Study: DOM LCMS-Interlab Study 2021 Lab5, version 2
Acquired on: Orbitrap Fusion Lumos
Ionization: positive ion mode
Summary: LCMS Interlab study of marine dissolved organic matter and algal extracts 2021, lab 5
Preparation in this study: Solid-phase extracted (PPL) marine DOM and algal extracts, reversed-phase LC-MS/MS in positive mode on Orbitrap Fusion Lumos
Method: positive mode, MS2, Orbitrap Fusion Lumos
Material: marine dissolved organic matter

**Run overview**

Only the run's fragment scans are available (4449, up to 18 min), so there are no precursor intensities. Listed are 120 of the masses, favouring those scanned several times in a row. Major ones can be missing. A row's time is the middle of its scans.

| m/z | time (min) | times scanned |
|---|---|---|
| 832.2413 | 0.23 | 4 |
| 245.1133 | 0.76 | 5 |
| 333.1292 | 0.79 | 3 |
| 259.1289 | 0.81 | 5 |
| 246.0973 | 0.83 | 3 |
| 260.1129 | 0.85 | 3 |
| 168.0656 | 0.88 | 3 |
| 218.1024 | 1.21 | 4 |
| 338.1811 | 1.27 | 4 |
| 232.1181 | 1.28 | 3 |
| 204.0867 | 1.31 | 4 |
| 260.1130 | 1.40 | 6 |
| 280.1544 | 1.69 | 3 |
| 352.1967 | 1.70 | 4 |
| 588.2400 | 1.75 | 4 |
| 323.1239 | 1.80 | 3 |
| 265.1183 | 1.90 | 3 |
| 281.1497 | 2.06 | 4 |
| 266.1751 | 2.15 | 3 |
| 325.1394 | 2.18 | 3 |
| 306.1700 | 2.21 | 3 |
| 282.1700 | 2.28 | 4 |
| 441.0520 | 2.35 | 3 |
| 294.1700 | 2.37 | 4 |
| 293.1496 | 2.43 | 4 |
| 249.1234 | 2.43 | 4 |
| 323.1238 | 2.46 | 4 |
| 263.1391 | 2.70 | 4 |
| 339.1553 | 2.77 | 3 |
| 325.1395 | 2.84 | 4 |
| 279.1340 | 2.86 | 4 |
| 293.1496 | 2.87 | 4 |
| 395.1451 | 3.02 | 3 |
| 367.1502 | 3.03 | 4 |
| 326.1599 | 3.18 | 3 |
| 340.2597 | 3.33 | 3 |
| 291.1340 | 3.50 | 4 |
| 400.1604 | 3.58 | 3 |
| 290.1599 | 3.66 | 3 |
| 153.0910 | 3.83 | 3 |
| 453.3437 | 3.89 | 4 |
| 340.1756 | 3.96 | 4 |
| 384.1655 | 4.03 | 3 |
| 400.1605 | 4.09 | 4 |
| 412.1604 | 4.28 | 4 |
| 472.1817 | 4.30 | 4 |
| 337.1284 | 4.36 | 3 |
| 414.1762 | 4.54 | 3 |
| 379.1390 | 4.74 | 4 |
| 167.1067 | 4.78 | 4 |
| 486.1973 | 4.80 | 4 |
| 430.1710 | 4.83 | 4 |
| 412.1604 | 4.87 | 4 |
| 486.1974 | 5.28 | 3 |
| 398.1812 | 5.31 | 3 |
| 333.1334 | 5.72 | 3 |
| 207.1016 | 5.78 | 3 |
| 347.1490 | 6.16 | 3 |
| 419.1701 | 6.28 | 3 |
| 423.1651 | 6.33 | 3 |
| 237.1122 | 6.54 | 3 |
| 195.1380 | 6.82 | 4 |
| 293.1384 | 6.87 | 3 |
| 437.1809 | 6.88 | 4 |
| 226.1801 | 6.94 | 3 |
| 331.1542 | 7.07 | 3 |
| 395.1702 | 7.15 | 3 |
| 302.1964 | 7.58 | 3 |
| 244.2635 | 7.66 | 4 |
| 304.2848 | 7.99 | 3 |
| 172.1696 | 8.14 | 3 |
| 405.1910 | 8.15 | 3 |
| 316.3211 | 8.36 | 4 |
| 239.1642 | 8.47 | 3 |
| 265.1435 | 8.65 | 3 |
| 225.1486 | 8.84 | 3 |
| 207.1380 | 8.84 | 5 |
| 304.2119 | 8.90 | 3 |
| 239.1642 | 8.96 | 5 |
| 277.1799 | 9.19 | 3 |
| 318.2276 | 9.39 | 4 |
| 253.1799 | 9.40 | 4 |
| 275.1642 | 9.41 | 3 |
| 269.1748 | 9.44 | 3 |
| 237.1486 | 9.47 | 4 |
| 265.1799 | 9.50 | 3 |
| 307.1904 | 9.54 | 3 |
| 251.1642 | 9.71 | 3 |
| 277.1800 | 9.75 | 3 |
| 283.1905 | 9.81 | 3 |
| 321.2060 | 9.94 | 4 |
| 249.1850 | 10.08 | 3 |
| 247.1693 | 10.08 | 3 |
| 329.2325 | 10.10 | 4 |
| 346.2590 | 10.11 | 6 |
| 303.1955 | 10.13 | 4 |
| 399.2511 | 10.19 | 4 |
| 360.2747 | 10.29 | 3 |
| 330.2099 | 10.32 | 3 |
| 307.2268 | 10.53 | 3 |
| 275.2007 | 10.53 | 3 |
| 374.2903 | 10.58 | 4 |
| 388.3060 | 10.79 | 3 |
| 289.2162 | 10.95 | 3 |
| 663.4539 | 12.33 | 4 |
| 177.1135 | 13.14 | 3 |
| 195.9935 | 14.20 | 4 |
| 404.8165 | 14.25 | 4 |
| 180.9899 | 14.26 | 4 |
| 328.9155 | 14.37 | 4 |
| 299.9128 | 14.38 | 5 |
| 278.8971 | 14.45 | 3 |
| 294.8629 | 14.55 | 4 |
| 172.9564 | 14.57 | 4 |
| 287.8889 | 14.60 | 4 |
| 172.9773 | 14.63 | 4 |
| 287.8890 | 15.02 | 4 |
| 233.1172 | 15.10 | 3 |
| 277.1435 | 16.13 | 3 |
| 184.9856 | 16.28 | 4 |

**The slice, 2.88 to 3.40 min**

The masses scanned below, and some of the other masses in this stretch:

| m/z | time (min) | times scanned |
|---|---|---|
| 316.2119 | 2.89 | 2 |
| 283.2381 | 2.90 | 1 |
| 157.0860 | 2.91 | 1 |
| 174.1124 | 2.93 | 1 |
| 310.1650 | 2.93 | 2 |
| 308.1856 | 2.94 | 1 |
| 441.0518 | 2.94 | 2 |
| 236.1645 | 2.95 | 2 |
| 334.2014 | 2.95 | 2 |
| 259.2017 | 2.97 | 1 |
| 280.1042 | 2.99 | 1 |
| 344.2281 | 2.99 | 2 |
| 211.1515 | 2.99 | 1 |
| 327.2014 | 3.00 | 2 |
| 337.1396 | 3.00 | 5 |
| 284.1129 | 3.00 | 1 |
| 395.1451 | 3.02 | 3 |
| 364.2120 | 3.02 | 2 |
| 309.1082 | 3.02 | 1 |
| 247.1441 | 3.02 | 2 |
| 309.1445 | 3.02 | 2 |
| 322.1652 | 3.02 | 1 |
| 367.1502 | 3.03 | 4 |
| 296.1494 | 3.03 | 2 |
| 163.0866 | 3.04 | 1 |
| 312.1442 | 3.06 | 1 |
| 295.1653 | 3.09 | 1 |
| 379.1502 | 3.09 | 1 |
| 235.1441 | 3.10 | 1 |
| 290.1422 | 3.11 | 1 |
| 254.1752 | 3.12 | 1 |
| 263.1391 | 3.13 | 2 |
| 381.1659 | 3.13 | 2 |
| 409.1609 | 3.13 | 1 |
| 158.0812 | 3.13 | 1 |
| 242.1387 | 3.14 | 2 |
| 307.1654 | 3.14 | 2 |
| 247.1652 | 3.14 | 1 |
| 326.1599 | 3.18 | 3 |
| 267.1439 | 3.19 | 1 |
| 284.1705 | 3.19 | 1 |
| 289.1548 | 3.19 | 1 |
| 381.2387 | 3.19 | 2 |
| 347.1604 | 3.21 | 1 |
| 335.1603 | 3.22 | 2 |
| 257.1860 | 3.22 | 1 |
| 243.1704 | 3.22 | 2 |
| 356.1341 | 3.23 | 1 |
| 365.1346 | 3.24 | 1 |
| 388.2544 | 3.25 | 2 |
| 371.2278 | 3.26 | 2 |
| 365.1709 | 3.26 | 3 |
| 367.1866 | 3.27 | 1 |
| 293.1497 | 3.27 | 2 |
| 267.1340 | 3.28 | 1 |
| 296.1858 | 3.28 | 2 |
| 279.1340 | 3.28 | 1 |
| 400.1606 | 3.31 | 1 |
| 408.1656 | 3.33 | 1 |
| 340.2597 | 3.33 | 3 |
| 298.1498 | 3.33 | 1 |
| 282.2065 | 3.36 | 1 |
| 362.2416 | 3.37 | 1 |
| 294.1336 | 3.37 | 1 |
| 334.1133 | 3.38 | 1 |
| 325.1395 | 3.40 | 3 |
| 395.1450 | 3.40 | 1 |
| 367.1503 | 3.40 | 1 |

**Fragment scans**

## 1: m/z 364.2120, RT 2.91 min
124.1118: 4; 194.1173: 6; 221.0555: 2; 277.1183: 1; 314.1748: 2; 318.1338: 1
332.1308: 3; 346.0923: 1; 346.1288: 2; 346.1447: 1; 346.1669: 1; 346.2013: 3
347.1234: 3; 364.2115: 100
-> Composition C20H30NO5+; not identified further.

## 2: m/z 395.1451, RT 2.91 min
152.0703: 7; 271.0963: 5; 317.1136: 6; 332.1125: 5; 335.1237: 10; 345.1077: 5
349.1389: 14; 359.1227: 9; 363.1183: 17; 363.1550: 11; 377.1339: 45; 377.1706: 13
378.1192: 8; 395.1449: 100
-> Best ion formula, uncertain: C18H23N2O8+.

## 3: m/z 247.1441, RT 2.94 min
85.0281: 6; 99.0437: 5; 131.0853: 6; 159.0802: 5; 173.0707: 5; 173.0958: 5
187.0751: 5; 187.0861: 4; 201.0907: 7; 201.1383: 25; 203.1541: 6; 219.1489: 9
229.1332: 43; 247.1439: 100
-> Composition C14H19N2O2+; not identified further.

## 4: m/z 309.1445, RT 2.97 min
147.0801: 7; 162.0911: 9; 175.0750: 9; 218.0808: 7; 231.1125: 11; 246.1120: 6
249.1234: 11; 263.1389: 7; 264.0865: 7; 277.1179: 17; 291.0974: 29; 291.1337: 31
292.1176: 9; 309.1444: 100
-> Composition C15H21N2O5+; not identified further.

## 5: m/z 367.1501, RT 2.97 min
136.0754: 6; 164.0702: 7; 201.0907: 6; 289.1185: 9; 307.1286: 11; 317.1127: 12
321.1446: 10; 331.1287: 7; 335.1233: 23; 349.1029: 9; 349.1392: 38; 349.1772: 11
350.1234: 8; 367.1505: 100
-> Composition C17H23N2O7+; not identified further.

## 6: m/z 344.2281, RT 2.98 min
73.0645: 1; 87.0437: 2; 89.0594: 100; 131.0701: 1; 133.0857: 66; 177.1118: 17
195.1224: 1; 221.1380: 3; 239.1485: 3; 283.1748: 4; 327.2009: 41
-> [M+NH4]+ of C14H30O8: heptaethylene glycol, OCCOCCOCCOCCOCCOCCOCCO. Likely class: Organooxygen compounds.
Possible structures for C14H30O8 [M+NH4]+ (probability):
  96% heptaethylene glycol, OCCOCCOCCOCCOCCOCCOCCO
  4% something else

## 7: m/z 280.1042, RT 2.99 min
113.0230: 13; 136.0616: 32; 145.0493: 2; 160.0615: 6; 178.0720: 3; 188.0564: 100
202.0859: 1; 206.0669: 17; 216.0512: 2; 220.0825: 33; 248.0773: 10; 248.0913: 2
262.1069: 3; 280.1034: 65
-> C11H14N5O4+; most likely C11H13N5O4 as [M+H]+. No structure assigned. Likely class: Carboxylic acids and derivatives.
Possible structures for C11H13N5O4 [M+H]+ (probability):
  17% COC(=O)CC(Nc1ncnc2nc[nH]c12)C(=O)OC (in silico)
  83% something else

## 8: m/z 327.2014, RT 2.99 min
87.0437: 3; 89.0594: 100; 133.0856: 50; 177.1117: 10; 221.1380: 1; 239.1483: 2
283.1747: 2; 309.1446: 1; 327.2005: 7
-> Comes out with scan 6, and together they fit one molecule, C14H30O8, as [M+NH4]+ there and [M+H]+ here. So this ion is probably C14H31O8+.

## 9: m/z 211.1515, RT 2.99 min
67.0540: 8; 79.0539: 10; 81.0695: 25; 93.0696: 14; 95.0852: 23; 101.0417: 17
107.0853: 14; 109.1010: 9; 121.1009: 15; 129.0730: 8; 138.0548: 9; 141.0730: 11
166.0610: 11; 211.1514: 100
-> Composition C13H23S+; not identified further.

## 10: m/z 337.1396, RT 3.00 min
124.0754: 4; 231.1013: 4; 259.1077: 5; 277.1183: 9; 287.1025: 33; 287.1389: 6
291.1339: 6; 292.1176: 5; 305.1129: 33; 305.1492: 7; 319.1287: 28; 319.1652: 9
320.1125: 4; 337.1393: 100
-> Composition C16H21N2O6+; not identified further.

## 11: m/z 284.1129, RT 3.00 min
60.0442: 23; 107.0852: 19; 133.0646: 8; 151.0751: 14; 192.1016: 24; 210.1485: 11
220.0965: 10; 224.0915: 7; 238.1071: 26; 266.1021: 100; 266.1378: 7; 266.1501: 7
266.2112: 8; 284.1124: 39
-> C13H18NO6+; most likely C13H17NO6 as [M+H]+. No structure assigned.

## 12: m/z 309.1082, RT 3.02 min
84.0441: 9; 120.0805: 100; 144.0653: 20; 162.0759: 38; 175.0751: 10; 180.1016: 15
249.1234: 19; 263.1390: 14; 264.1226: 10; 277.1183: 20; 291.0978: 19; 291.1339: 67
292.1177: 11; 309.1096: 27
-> Mass differences fit H2O to 291.0978. Best ion formula, uncertain: C14H17N2O6+. This spectrum alone may not be enough to confirm it.

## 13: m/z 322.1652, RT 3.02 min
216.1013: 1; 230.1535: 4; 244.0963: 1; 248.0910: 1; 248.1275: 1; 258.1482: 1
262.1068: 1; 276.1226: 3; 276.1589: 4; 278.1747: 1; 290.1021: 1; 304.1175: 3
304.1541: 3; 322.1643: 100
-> C17H24NO5+; most likely C17H23NO5 as [M+H]+. No structure assigned.

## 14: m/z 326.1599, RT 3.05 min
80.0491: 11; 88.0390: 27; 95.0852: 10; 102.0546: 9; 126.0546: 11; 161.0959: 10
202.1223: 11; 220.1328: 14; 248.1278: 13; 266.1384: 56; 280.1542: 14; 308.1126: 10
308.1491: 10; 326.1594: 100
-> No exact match. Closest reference: 3-Pyrrolidineacetic acid, 2-carboxy-4-[(1Z,3E,5R)-5-carboxy-1-methyl-1,3-hexadien-1-yl]-, (2S,3S,4S)-, CC(=CC=CC(C)C(=O)O)C1CNC(C(=O)O)C1CC(=O)O ([M+H]+ 312.1442), shifted by +14.0157 (+CH2). Likely C16H23NO6, observed as [M+H]+. Suggests one more CH2 (methylated form or homolog). Treat the relationship as a lead only.

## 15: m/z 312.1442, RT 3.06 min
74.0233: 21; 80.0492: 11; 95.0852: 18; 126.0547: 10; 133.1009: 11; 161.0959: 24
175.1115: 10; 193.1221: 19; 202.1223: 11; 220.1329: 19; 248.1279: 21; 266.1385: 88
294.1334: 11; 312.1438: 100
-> Neutral formula C15H21NO6 ([M+H]+); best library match 3-Pyrrolidineacetic acid, 2-carboxy-4-[(1Z,3E,5R)-5-carboxy-1-methyl-1,3-hexadien-1-yl]-, (2S,3S,4S)-, SMILES C(=CC=C(C)C1CNC(C(=O)O)C1CC(=O)O)C(C)C(=O)O. No standard was run, so an isomer is possible. Compound class: Organic acids and derivatives > Carboxylic acids and derivatives.

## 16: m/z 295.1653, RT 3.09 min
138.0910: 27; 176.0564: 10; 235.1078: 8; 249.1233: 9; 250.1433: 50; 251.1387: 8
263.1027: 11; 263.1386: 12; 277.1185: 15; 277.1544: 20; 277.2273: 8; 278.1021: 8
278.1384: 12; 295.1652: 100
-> Best ion formula, uncertain: C15H23N2O4+.

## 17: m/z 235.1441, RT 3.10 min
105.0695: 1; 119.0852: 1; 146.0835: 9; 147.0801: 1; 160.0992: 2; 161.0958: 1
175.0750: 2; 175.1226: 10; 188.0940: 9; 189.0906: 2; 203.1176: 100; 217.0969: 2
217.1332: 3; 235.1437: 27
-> C13H19N2O2+; most likely C13H18N2O2 as [M+H]+. No structure assigned.

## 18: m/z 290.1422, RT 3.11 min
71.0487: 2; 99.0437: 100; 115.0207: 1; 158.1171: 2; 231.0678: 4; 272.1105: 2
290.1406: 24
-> Composition C13H24NO4S+; not identified further.

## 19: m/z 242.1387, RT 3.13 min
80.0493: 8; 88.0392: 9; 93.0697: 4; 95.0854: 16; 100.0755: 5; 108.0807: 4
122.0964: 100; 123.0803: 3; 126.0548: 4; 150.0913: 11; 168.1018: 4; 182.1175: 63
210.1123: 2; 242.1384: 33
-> Composition C12H20NO4+; not identified further. Likely class: Carboxylic acids and derivatives.

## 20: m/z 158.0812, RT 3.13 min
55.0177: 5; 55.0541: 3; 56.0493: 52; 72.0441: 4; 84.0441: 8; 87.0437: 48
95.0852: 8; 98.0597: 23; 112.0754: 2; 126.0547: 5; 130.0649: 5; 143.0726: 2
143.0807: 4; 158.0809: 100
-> Composition C7H12NO3+; not identified further.

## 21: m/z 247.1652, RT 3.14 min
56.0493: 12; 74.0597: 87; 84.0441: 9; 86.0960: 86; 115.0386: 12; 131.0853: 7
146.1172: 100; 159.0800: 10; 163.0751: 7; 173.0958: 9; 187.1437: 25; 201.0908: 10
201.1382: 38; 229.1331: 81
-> C11H23N2O4+; most likely C11H22N2O4 as [M+H]+. No structure assigned. Likely class: Carboxylic acids and derivatives.
Possible structures for C11H22N2O4 [M+H]+ (probability):
  10% COC(=O)C(CC(C)C)NC(=O)C(N)C(C)O (in silico)
  3% CCC(C)C(NC(=O)C(N)C(C)O)C(=O)OC (in silico)
  87% something else

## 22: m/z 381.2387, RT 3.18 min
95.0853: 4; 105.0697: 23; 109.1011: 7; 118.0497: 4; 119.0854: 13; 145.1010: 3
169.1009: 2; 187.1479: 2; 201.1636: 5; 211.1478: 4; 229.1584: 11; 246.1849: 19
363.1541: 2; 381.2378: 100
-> Best ion formula, uncertain: C20H33N2O5+. Another ion of the same compound would help confirm this.

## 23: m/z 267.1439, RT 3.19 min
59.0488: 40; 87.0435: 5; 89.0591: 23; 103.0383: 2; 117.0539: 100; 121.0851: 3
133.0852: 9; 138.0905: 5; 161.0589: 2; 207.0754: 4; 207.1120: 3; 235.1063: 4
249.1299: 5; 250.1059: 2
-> C11H23O7+; most likely C11H22O7 as [M+H]+. No structure assigned. Likely class: Carboxylic acids and derivatives.
Possible structures for C11H22O7 [M+H]+ (probability):
  22% COC(=O)COCCOCCOCCOCCO
  78% something else

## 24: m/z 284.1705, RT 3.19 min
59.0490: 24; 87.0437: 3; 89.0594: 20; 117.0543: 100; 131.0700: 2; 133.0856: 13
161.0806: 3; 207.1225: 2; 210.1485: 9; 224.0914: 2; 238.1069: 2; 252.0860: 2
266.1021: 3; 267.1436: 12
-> Appears at about the same time as scan 23, and the two masses fit one molecule, C11H22O7, as [M+H]+ there and [M+NH4]+ here. Mass differences fit NH3 to 267.1436. Tentatively COC(=O)COCCOCCOCCOCCO (C11H22O7, [M+NH4]+).
Possible structures for C11H22O7 [M+NH4]+ (probability):
  67% COC(=O)COCCOCCOCCOCCO
  33% something else

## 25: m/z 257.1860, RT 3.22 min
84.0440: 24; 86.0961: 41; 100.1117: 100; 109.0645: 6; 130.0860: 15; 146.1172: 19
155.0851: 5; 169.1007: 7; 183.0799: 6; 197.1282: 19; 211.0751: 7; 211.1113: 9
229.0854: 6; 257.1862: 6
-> Composition C13H25N2O3+; not identified further. Likely class: Carboxylic acids and derivatives.

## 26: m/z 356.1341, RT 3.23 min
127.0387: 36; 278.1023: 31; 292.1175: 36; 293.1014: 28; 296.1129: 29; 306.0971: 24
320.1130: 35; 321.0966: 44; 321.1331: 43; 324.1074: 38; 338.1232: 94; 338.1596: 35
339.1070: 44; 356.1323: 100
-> Composition C16H22NO8+; not identified further.

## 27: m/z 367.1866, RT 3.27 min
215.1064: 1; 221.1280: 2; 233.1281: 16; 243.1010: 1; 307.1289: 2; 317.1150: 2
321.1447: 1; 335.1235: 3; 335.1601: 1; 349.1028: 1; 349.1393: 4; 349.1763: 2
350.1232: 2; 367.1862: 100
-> Mass differences fit H2O to 349.1763, C6H10O4 to 221.1280. Best ion formula, uncertain: C18H27N2O6+. Another ion of the same compound would help confirm this.

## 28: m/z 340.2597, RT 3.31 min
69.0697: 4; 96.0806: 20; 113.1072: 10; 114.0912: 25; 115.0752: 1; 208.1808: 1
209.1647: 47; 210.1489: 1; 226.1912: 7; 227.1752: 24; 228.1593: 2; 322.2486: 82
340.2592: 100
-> Mass differences fit H2O to 322.2486. [M+H]+ of C18H33N3O3, probably O=C1CCCCCNC(=O)CCCCCNC(=O)CCCCCN1. Likely class: Lactams.
Possible structures for C18H33N3O3 [M+H]+ (probability):
  75% O=C1CCCCCNC(=O)CCCCCNC(=O)CCCCCN1
  25% something else

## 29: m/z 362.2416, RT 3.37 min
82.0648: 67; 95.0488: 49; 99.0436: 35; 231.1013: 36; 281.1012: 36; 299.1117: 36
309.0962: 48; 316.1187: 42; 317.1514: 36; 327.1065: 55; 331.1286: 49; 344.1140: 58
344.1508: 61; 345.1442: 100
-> Appears at about the same time as scan 28, and together they fit one molecule, C18H33N3O3, as [M+H]+ there and [M+Na]+ here. From this scan alone: Low-mass fragments fit 99.0436 C5H7O2+, 95.0488 C6H7O+, 82.0648 C5H8N+. No formula scored well. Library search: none.

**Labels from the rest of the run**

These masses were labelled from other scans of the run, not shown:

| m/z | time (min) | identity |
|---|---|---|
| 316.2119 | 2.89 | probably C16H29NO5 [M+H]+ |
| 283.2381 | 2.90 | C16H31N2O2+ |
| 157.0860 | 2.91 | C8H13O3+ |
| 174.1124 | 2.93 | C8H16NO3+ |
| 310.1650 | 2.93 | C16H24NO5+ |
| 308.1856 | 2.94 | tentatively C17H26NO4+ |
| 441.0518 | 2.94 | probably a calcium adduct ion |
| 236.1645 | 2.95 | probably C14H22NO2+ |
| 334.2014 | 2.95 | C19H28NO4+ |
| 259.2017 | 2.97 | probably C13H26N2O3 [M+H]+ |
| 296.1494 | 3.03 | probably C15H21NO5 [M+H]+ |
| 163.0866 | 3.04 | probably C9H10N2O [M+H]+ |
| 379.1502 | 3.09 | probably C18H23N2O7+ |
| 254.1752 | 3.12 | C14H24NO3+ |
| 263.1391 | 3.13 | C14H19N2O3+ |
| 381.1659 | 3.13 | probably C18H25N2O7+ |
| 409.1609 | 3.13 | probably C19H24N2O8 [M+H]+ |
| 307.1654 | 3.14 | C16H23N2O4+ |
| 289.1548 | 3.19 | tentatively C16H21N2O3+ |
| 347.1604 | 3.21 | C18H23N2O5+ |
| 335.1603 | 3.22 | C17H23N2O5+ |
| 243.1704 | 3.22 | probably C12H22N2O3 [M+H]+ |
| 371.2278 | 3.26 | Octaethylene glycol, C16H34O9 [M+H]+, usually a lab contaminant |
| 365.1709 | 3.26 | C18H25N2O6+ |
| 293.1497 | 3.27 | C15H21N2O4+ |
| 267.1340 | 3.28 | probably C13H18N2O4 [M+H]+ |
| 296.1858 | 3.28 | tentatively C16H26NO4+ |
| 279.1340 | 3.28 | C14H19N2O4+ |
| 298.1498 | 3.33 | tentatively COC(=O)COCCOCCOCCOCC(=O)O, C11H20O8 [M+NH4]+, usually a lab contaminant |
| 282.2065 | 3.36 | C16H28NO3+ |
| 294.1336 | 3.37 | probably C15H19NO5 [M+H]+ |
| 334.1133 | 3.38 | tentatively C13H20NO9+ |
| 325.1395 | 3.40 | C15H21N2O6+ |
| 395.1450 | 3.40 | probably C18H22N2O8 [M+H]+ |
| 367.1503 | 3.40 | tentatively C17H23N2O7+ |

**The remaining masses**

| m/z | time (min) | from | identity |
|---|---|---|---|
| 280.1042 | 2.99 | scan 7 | probably C11H13N5O4 [M+H]+ |
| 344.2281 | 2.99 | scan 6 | heptaethylene glycol, C14H30O8 [M+NH4]+, usually a lab contaminant |
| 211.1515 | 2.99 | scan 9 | C13H23S+ |
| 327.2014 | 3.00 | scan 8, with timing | probably [M+H]+ of the molecule that gives 344.2281 (heptaethylene glycol), usually a lab contaminant |
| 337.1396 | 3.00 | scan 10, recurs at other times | C16H21N2O6+ (perhaps background, or a peak's tail) |
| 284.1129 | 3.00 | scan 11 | probably C13H17NO6 [M+H]+ |
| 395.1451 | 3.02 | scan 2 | tentatively C18H23N2O8+ |
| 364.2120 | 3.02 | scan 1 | C20H30NO5+ |
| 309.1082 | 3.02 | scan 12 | tentatively C14H17N2O6+ |
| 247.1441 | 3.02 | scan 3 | C14H19N2O2+ |
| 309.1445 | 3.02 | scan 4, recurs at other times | C15H21N2O5+ (perhaps background, or a peak's tail) |
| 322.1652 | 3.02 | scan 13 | probably C17H23NO5 [M+H]+ |
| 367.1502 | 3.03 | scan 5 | C17H23N2O7+ |
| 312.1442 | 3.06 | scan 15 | putatively 3-Pyrrolidineacetic acid, 2-carboxy-4-[(1Z,3E,5R)-5-carboxy-1-methyl-1,3-hexadien-1-yl]-, (2S,3S,4S)-, C15H21NO6 [M+H]+ |
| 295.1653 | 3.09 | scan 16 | tentatively C15H23N2O4+ |
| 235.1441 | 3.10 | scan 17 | probably C13H18N2O2 [M+H]+ |
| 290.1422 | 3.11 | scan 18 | C13H24NO4S+ |
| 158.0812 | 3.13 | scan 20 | C7H12NO3+ |
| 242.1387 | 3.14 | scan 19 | C12H20NO4+ |
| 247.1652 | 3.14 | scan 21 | probably C11H22N2O4 [M+H]+ |
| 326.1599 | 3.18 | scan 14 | probably C16H23NO6 [M+H]+ |
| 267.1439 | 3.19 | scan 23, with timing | probably [M+H]+ of the molecule that gives 284.1705 (tentatively COC(=O)COCCOCCOCCOCCO), usually a lab contaminant |
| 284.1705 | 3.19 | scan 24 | tentatively COC(=O)COCCOCCOCCOCCO, C11H22O7 [M+NH4]+, usually a lab contaminant |
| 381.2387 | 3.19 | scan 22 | tentatively C20H33N2O5+ |
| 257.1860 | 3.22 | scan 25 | C13H25N2O3+ |
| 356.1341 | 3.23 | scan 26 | C16H22NO8+ |
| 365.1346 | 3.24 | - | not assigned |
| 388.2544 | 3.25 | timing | probably [M+NH4]+ of the molecule that gives 371.2278 (Octaethylene glycol), usually a lab contaminant |
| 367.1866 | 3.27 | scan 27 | tentatively C18H27N2O6+ |
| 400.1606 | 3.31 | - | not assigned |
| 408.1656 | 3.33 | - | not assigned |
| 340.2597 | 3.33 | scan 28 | likely O=C1CCCCCNC(=O)CCCCCNC(=O)CCCCCN1, C18H33N3O3 [M+H]+, usually a lab contaminant |
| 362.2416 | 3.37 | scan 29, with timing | probably [M+Na]+ of the molecule that gives 340.2597 (likely O=C1CCCCCNC(=O)CCCCCNC(=O)CCCCCN1), usually a lab contaminant |

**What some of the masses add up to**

- At 2.99 min, 2 masses probably come from one molecule, heptaethylene glycol (C14H30O8), usually a lab contaminant: 344.2281 [M+NH4]+ and 327.2014 [M+H]+.
- At 3.19 min, 2 masses probably come from one molecule, tentatively COC(=O)COCCOCCOCCOCCO (C11H22O7), usually a lab contaminant: 284.1705 [M+NH4]+ and 267.1439 [M+H]+.
- At 3.26 min, 2 masses probably come from one molecule, Octaethylene glycol (C16H34O9), usually a lab contaminant: 371.2278 [M+H]+ and 388.2544 [M+NH4]+.
- At 3.33 min, 2 masses probably come from one molecule, likely O=C1CCCCCNC(=O)CCCCCNC(=O)CCCCCN1 (C18H33N3O3), usually a lab contaminant: 340.2597 [M+H]+ and 362.2416 [M+Na]+.